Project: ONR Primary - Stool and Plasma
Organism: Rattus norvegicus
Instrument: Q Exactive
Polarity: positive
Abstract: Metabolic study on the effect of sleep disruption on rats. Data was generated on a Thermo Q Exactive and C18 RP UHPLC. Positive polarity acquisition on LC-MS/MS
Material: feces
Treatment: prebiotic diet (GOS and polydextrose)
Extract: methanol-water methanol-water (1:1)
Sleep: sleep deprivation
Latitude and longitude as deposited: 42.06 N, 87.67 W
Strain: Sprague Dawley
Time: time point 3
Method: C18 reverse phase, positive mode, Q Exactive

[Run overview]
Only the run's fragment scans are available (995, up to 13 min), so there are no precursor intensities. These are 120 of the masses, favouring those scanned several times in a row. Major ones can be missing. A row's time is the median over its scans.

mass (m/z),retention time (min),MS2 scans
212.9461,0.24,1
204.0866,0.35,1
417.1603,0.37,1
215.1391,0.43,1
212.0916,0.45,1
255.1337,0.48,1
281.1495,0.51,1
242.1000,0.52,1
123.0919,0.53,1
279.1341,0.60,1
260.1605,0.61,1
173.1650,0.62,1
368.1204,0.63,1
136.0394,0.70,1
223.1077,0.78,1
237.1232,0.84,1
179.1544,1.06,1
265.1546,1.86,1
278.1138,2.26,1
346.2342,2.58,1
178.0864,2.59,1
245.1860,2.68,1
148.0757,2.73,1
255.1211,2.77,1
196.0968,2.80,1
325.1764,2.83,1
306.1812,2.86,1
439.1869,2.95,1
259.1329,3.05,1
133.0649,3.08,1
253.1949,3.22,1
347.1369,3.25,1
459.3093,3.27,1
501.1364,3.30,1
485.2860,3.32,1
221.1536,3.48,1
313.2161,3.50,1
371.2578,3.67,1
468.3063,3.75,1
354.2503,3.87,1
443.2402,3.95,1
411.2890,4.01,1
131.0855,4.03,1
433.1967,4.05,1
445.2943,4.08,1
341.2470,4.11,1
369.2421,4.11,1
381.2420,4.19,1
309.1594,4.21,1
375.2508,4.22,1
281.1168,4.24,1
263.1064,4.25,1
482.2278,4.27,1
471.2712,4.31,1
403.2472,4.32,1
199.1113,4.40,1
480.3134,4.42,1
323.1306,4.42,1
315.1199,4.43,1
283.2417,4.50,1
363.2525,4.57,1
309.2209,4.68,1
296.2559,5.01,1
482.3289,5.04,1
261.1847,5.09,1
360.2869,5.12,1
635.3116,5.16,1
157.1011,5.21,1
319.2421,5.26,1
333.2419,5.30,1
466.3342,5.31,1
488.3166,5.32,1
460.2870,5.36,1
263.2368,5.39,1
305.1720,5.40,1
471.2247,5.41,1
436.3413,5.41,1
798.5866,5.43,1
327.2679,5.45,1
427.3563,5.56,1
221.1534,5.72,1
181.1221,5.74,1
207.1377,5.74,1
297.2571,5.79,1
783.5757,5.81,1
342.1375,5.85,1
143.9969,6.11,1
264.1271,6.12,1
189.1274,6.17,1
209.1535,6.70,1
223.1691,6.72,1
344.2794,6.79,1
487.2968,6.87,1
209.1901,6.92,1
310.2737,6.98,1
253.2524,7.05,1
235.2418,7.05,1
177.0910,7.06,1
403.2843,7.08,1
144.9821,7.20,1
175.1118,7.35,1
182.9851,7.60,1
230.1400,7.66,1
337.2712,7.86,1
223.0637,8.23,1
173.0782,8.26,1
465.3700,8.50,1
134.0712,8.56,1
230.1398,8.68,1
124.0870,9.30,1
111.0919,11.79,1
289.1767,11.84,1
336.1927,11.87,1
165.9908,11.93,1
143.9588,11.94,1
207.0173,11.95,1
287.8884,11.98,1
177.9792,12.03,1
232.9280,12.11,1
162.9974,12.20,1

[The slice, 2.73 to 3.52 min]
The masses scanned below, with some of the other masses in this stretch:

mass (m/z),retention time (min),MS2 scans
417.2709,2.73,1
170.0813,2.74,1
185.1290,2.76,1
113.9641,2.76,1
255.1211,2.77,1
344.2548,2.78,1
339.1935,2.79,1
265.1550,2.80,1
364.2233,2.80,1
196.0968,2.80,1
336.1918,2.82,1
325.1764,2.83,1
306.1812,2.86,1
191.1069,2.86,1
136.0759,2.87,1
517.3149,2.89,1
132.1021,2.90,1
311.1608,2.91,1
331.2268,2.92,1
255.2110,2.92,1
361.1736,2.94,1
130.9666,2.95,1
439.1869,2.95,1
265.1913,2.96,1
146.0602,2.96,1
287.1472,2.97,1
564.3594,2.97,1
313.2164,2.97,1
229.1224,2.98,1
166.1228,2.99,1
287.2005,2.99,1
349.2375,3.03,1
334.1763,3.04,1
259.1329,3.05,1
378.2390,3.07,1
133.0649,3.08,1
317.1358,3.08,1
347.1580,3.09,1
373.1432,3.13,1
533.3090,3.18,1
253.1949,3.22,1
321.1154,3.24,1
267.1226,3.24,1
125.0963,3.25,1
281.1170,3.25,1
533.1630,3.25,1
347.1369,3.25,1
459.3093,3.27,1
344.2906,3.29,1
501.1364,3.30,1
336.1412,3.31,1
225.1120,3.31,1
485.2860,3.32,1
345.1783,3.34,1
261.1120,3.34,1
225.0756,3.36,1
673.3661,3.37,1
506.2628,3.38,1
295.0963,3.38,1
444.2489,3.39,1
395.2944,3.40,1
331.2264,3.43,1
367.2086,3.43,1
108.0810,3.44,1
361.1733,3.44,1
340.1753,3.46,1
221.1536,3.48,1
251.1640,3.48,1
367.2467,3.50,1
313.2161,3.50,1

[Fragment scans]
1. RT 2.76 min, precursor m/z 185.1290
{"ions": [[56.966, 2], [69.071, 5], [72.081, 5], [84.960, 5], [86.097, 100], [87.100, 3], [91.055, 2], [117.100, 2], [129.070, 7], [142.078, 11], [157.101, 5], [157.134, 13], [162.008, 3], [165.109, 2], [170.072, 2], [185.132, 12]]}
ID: Composition C9H17N2O2+; not identified further. This scan alone may not settle the call.
Fragment ions: 157.134 C8H17N2O+ | 86.097 C5H12N+ | 72.081 C4H10N+ | 69.071 C5H9+

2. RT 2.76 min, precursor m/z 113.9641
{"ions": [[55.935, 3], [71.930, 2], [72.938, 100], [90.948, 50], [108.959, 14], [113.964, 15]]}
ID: Reads as iron adduct ion (FeC2H4NO+).

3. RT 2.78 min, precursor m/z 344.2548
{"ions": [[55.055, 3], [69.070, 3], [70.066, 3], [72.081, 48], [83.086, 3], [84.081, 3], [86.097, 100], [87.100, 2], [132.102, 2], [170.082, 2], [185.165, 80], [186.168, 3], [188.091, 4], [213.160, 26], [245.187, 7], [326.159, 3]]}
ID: Ion C17H34N3O4+, likely [M+H]+ of C17H33N3O4; structure open. Likely class: Polypeptides.
Ranked candidates for C17H33N3O4 [M+H]+: 6% Val-Ile-Ile, CCC(C)C(NC(=O)C(NC(=O)C(N)C(C)C)C(C)CC)C(=O)O | 4% Val-Ile-Leu, CCC(C)C(NC(=O)C(N)C(C)C)C(=O)NC(CC(C)C)C(=O)O | 3% Val-Leu-Ile, CCC(C)C(NC(=O)C(CC(C)C)NC(=O)C(N)C(C)C)C(=O)O | 87% none of these
Fragment ions: 213.160 C11H21N2O2+ | 185.165 C10H21N2O+ | 86.097 C5H12N+ | 72.081 C4H10N+

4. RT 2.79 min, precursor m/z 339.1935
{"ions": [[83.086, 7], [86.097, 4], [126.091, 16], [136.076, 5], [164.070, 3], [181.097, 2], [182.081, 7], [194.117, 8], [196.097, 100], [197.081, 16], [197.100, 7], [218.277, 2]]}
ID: Small ions: 126.091 C7H12NO+, 83.086 C6H11+. No formula scored well. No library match.

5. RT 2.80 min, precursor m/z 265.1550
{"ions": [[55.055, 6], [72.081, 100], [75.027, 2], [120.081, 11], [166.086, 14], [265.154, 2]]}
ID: Likely Valylphenylalanine, CC(C)C(N)C(=O)NC(Cc1ccccc1)C(=O)O or a close isomer (C14H20N2O3, [M+H]+). Likely class: Carboxylic acids and derivatives.
Ranked candidates for C14H20N2O3 [M+H]+: 42% Valylphenylalanine, CC(C)C(N)C(=O)NC(Cc1ccccc1)C(=O)O | 58% none of these
Fragment ions: 265.154 precursor | 166.086 C9H12NO2+ | 120.081 C8H10N+ | 72.081 C4H10N+ | 55.055 C4H7+

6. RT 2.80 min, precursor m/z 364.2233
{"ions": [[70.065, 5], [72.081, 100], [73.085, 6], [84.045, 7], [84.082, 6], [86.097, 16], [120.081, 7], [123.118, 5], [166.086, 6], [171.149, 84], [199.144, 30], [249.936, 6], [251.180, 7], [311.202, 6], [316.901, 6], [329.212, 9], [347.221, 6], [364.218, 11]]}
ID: Likely Val-Val-Phe, CC(C)C(N)C(=O)NC(C(=O)NC(Cc1ccccc1)C(=O)O)C(C)C or a close isomer (C19H29N3O4, [M+H]+). Likely class: Polypeptides.
Fragment ions: 199.144 C10H19N2O2+ | 171.149 C9H19N2O+ | 166.086 C9H12NO2+ | 123.118 C9H15+ | 120.081 C8H10N+ | 86.097 C5H12N+ | 84.082 C5H10N+ | 84.045 C4H6NO+ | 72.081 C4H10N+ | 70.065 C4H8N+

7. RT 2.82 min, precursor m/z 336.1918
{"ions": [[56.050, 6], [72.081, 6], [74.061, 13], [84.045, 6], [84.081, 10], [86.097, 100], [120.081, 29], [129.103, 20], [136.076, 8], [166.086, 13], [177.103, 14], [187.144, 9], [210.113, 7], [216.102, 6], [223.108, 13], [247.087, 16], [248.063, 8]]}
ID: Tentatively Ile-Gly-Phe, CCC(C)C(N)C(=O)NCC(=O)NC(Cc1ccccc1)C(=O)O or a related isomer (C17H25N3O4, [M+H]+). Likely class: Polypeptides.
Fragment ions: 223.108 C11H15N2O3+ | 216.102 C13H14NO2+ | 210.113 C11H16NO3+ | 187.144 C9H19N2O2+ | 177.103 C10H13N2O+ | 166.086 C9H12NO2+ | 136.076 C8H10NO+ | 129.103 C6H13N2O+ | 120.081 C8H10N+ | 86.097 C5H12N+ | 84.081 C5H10N+ | 84.045 C4H6NO+ | 74.061 C3H8NO+ | 72.081 C4H10N+ | 56.050 C3H6N+

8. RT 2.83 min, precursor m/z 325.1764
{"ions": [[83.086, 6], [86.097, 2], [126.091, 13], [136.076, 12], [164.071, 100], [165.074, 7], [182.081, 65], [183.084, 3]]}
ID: Small ions: 136.076 C8H10NO+, 126.091 C7H12NO+, 83.086 C6H11+. Tentative formulas, best first: C16H25N2O5+, score 0.34. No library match.

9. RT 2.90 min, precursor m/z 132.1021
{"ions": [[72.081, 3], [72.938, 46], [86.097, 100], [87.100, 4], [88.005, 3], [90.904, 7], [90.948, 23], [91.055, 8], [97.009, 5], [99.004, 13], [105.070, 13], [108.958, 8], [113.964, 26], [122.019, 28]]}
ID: Tentatively Leucine, CC(C)CC(N)C(=O)O or a related isomer (C6H13NO2, [M+H]+). Much of the strong signal is not assigned to this ion.

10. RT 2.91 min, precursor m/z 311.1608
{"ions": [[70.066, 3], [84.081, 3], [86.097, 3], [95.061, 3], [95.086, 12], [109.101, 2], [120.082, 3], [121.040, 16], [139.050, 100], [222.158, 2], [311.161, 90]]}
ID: Best ion formula, uncertain: C18H24NaO3+. Another ion of the same compound would help confirm this. Much of the strong signal is not assigned to this ion.

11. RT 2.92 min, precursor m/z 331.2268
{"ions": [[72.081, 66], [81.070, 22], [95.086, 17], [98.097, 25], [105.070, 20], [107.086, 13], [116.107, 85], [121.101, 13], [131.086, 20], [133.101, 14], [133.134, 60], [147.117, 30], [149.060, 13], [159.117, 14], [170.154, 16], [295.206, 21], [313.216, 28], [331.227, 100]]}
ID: Ion C21H31O3+, likely [M+H]+ of C21H30O3; structure open.
Ranked candidates for C21H30O3 [M+H]+: 18% Bezisterim, C#CC1(O)CCC2C3C(O)C=C4CC(O)CCC4(C)C3CCC21C | 10% 16,17-Epoxypregnenolone, CC(=O)C12OC1CC1C3CC=C4CC(O)CCC4(C)C3CCC12C | 6% C#CC1(O)C(O)CC2C3CC=C4CC(O)CCC4(C)C3CCC21C | 4% C#CC1(O)CCC2C3CC=C4CC(O)CCC4(C)C3C(O)CC21C | 62% none of these
Fragment ions: 331.227 precursor | 313.216 C21H29O2+ | 295.206 C21H27O+ | 159.117 C12H15+ | 149.060 C9H9O2+ | 147.117 C11H15+ | 133.101 C10H13+ | 131.086 C10H11+ | 121.101 C9H13+ | 107.086 C8H11+ | 105.070 C8H9+ | 95.086 C7H11+ | 81.070 C6H9+

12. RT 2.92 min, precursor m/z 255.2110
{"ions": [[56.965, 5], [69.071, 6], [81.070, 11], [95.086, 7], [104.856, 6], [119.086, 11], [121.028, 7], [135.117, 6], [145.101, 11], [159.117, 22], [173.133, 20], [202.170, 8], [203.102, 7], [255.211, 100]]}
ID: Best ion formula, uncertain: C19H27+.
Fragment ions: 255.211 precursor | 173.133 C13H17+ | 159.117 C12H15+ | 145.101 C11H13+ | 135.117 C10H15+ | 119.086 C9H11+ | 95.086 C7H11+ | 81.070 C6H9+ | 69.071 C5H9+

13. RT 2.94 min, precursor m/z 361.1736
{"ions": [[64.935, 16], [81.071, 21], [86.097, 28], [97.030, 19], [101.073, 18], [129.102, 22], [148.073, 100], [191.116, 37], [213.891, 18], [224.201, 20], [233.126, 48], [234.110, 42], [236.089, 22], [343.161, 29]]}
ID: Small ions: 86.097 C5H12N+. Tentative formulas, best first: C17H26N2NaO5+, score 0.43. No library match.

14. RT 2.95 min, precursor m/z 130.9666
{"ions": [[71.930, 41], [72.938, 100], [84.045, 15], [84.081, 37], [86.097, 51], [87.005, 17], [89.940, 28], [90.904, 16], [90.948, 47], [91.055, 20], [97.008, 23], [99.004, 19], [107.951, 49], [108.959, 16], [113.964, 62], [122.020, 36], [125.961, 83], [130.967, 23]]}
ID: Likely inorganic or metal-containing ion.

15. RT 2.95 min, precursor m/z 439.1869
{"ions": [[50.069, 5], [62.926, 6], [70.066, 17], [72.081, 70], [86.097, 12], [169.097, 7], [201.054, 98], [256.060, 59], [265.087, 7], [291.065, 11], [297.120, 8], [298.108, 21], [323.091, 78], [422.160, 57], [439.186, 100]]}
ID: Ion C24H27N2O6+, likely [M+H]+ of C24H26N2O6; structure open.
Fragment ions: 439.186 precursor | 422.160 C24H24NO6+ | 323.091 C19H15O5+ | 298.108 C17H16NO4+ | 291.065 C18H11O4+ | 265.087 C17H13O3+ | 256.060 C14H10NO4+ | 201.054 C12H9O3+ | 169.097 C8H13N2O2+ | 86.097 C5H12N+ | 72.081 C4H10N+ | 70.066 C4H8N+

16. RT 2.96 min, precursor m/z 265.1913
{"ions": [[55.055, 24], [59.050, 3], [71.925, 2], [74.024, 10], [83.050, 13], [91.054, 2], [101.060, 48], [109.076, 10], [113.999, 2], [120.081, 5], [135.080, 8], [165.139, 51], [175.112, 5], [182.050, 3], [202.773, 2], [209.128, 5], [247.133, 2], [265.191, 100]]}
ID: Best ion formula, uncertain: C15H25N2O2+.
Fragment ions: 265.191 precursor | 209.128 C11H17N2O2+ | 175.112 C12H15O+ | 165.139 C10H17N2+ | 135.080 C9H11O+ | 120.081 C8H10N+ | 109.076 C6H9N2+ | 101.060 C5H9O2+ | 83.050 C5H7O+ | 74.024 C2H4NO2+ | 59.050 C3H7O+ | 55.055 C4H7+

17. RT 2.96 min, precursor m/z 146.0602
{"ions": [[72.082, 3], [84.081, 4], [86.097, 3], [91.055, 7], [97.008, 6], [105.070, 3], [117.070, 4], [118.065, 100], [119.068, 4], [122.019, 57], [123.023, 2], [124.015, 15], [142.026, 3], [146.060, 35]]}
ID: Best ion formula, uncertain: C9H8NO+. This scan alone may not settle the call.
Fragment ions: 146.060 precursor | 118.065 C8H8N+ | 91.055 C7H7+

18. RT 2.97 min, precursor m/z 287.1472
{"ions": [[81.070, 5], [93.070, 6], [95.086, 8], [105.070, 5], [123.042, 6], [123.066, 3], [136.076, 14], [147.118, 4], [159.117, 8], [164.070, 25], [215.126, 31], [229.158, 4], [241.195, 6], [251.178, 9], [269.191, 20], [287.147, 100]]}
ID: Best ion formula, uncertain: C12H24NaO6+. This scan alone may not settle the call.

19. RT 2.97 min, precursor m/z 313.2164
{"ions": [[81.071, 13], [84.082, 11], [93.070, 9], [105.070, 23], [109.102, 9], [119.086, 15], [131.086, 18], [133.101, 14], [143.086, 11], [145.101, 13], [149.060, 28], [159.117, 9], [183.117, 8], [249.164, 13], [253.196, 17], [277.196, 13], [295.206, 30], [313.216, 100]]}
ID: Elutes with scan 11, and the two masses fit one molecule, C21H30O3, as [M+H]+ there and [M+H-H2O]+ here. From this scan alone: Losses from the precursor: H2O to 295.206, 2 H2O to 277.196, C2H4O2 to 253.196. Small ions: 159.117 C12H15+, 145.101 C11H13+, 143.086 C11H11+, 133.101 C10H13+, 131.086 C10H11+, 119.086 C9H11+, 109.102 C8H13+, 105.070 C8H9+, 93.070 C7H9+, 81.071 C6H9+. No formula scored well. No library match.

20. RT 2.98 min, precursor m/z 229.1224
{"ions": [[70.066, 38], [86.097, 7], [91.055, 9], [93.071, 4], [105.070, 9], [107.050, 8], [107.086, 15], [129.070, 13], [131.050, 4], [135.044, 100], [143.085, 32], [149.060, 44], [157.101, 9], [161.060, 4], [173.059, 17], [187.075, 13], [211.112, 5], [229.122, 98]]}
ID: Losses from the precursor: C3H6 to 187.075, C4H8 to 173.059. Small ions: 157.101 C12H13+, 143.085 C11H11+, 129.070 C10H9+, 107.086 C8H11+, 107.050 C7H7O+, 105.070 C8H9+, 91.055 C7H7+, 86.097 C5H12N+, 70.066 C4H8N+. No formula scored well. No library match.

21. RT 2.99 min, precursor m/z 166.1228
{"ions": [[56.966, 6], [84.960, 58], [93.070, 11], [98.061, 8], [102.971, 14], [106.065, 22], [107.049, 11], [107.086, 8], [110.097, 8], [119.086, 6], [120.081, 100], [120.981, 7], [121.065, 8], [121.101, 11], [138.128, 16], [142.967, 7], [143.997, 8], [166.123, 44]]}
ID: Composition C10H16NO+; not identified further.
Fragment ions: 166.123 precursor | 138.128 C9H16N+ | 121.101 C9H13+ | 121.065 C8H9O+ | 120.081 C8H10N+ | 119.086 C9H11+ | 110.097 C7H12N+ | 107.086 C8H11+ | 107.049 C7H7O+ | 106.065 C7H8N+ | 98.061 C5H8NO+ | 93.070 C7H9+

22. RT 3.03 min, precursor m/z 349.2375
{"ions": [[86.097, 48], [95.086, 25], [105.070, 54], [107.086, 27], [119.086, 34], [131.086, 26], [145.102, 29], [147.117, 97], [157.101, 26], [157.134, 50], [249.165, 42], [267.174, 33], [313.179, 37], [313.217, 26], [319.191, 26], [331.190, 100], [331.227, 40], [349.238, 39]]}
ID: Losses from the precursor: H2O to 331.227, 2 H2O to 313.217. Small ions: 157.134 C8H17N2O+, 157.101 C12H13+, 147.117 C11H15+, 145.102 C11H13+, 131.086 C10H11+, 119.086 C9H11+, 107.086 C8H11+, 105.070 C8H9+, 95.086 C7H11+, 86.097 C5H12N+. No formula scored well. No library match.

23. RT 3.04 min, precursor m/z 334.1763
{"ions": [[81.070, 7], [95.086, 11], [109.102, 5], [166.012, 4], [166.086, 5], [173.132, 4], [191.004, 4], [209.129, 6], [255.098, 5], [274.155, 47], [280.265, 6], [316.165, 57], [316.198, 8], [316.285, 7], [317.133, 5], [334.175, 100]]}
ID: Best ion formula, uncertain: C17H24N3O4+.
Fragment ions: 334.175 precursor | 316.165 C17H22N3O3+ | 274.155 C15H20N3O2+ | 209.129 C11H17N2O2+ | 173.132 C13H17+ | 166.086 C9H12NO2+ | 109.102 C8H13+ | 95.086 C7H11+ | 81.070 C6H9+

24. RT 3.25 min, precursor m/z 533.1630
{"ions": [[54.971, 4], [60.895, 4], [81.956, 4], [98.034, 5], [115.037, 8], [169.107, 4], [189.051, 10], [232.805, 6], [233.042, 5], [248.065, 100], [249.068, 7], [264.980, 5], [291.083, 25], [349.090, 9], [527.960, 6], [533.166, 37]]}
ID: Ion C24H30NaO12+, likely [M+Na]+ of C24H30O12; structure open.
Fragment ions: 533.166 precursor | 349.090 C15H18NaO8+ | 291.083 C13H16NaO6+ | 248.065 C11H13NaO5+• | 233.042 C10H10NaO5+ | 115.037 C3H8NaO3+

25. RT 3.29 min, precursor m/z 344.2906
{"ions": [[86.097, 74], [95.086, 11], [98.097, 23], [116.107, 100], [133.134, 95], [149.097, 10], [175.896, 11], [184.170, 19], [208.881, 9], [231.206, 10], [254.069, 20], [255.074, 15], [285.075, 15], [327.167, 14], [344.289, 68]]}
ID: Ion C18H38N3O3+, likely [M+H]+ of C18H37N3O3; structure open. Likely class: Carboxylic acids and derivatives.
Fragment ions: 344.289 precursor | 184.170 C11H22NO+ | 149.097 C10H13O+ | 133.134 C6H17N2O+ | 116.107 C6H14NO+ | 98.097 C6H12N+ | 95.086 C7H11+ | 86.097 C5H12N+

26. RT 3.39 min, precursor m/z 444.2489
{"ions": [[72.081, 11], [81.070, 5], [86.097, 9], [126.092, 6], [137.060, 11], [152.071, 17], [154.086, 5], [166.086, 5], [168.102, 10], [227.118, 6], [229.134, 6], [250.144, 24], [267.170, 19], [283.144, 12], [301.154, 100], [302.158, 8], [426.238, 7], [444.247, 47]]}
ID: Best ion formula, uncertain: C24H34N3O5+.
Fragment ions: 444.247 precursor | 426.238 C24H32N3O4+ | 301.154 C17H21N2O3+ | 283.144 C17H19N2O2+ | 267.170 C14H23N2O3+ | 250.144 C14H20NO3+ | 229.134 C14H17N2O+ | 227.118 C14H15N2O+ | 168.102 C9H14NO2+ | 166.086 C9H12NO2+ | 154.086 C8H12NO2+ | 152.071 C8H10NO2+ | 137.060 C8H9O2+ | 126.092 C7H12NO+ | 86.097 C5H12N+ | 81.070 C6H9+ | 72.081 C4H10N+

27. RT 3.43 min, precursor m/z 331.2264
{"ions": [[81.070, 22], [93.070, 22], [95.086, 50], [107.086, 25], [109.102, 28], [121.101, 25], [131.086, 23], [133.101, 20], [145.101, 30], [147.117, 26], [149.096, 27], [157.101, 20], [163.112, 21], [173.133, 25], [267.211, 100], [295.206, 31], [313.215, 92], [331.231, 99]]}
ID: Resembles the [M+H-H2O]+ spectrum of 12,15-dihydroxy-7-methyl-8-oxabicyclo[11.3.0]hexadeca-2,10-dien-9-one (CC1CCCC=CC2CC(O)CC2C(O)C=CC(=O)O1, m/z 263.1642); the precursor differs by +C5H8. Ion formula C21H31O3+. The scaffold is a hypothesis.
Fragment ions: 331.231 precursor | 313.215 C21H29O2+ | 295.206 C21H27O+ | 267.211 C20H27+ | 173.133 C13H17+ | 163.112 C11H15O+ | 157.101 C12H13+ | 147.117 C11H15+ | 145.101 C11H13+ | 133.101 C10H13+ | 131.086 C10H11+ | 121.101 C9H13+ | 109.102 C8H13+ | 107.086 C8H11+ | 95.086 C7H11+ | 93.070 C7H9+ | 81.070 C6H9+

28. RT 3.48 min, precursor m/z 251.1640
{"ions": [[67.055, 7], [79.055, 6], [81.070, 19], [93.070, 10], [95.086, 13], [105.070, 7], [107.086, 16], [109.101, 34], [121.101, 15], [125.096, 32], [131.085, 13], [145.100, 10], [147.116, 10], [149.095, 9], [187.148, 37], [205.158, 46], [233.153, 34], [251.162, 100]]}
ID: Level 3: related to the [M+H]+ ion of Damsin, C=C1C(=O)OC2C1CCC(C)C1CCC(=O)C12C, with +H2 (+2.0157 Da). Likely C15H22O3, observed as [M+H]+. Treat the relationship as a lead only.
Fragment ions: 251.162 precursor | 233.153 C15H21O2+ | 205.158 C14H21O+ | 187.148 C14H19+ | 149.095 C10H13O+ | 147.116 C11H15+ | 131.085 C10H11+ | 125.096 C8H13O+ | 121.101 C9H13+ | 109.101 C8H13+ | 107.086 C8H11+ | 105.070 C8H9+ | 95.086 C7H11+ | 93.070 C7H9+ | 81.070 C6H9+ | 79.055 C6H7+ | 67.055 C5H7+

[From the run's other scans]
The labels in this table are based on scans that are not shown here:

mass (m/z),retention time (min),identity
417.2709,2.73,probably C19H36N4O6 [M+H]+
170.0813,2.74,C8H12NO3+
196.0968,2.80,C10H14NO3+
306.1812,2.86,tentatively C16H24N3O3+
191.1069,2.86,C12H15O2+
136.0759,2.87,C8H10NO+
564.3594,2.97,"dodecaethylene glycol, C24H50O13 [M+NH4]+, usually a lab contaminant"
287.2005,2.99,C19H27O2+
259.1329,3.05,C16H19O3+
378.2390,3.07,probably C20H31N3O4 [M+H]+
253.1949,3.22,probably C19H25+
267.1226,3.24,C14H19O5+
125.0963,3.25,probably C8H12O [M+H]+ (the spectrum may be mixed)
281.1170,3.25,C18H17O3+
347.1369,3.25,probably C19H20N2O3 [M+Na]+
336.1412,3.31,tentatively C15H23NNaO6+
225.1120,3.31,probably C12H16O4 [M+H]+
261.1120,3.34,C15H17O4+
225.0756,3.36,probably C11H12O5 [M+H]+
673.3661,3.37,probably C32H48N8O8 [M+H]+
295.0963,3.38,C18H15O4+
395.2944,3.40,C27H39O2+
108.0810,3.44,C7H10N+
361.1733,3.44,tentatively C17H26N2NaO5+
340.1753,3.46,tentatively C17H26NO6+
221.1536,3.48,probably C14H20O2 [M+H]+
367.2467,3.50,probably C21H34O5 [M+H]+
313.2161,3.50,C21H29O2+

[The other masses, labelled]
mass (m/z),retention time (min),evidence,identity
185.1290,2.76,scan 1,probably C9H17N2O2+
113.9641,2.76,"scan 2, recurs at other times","probably an iron adduct ion (perhaps background, or a peak's tail)"
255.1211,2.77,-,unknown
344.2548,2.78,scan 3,probably C17H33N3O4 [M+H]+
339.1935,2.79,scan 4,unknown
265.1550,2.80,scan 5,"likely Valylphenylalanine or an isomer, C14H20N2O3 [M+H]+"
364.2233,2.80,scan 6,"likely Val-Val-Phe or an isomer, C19H29N3O4 [M+H]+"
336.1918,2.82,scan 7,"tentatively Ile-Gly-Phe or an isomer, C17H25N3O4 [M+H]+"
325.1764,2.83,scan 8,unknown
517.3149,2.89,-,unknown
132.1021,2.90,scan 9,"tentatively Leucine or an isomer, C6H13NO2 [M+H]+ (the spectrum may be mixed)"
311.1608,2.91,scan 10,tentatively C18H24NaO3+ (the spectrum may be mixed)
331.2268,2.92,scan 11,probably C21H30O3 [M+H]+
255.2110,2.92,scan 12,tentatively C19H27+
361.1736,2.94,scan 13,unknown
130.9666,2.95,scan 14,probably an inorganic or metal-containing ion
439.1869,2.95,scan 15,probably C24H26N2O6 [M+H]+
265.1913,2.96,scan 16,tentatively C15H25N2O2+
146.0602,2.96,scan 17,tentatively C9H8NO+
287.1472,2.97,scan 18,tentatively C12H24NaO6+
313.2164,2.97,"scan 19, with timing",probably [M+H-H2O]+ of the molecule that gives 331.2268 (C21H30O3)
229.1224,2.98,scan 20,unknown
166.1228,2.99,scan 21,C10H16NO+
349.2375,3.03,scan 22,unknown
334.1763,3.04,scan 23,tentatively C17H24N3O4+
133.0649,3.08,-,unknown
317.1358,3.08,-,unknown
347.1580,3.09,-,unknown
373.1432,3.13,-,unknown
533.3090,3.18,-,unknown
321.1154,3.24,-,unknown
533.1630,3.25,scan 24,probably C24H30O12 [M+Na]+
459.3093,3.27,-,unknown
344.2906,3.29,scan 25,probably C18H37N3O3 [M+H]+
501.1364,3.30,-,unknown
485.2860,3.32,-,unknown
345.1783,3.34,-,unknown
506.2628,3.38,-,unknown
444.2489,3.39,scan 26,tentatively C24H34N3O5+
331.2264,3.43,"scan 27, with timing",probably [M+H-2H2O]+ of the molecule that gives 367.2467 (C21H34O5)
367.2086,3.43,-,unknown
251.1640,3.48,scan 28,probably C15H22O3 [M+H]+

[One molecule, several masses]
- At 2.92 min, 2 masses probably come from one molecule, C21H30O3: 331.2268 [M+H]+ and 313.2164 [M+H-H2O]+.
- At 3.50 min, 2 masses probably come from one molecule, C21H34O5: 367.2467 [M+H]+ and 331.2264 [M+H-2H2O]+.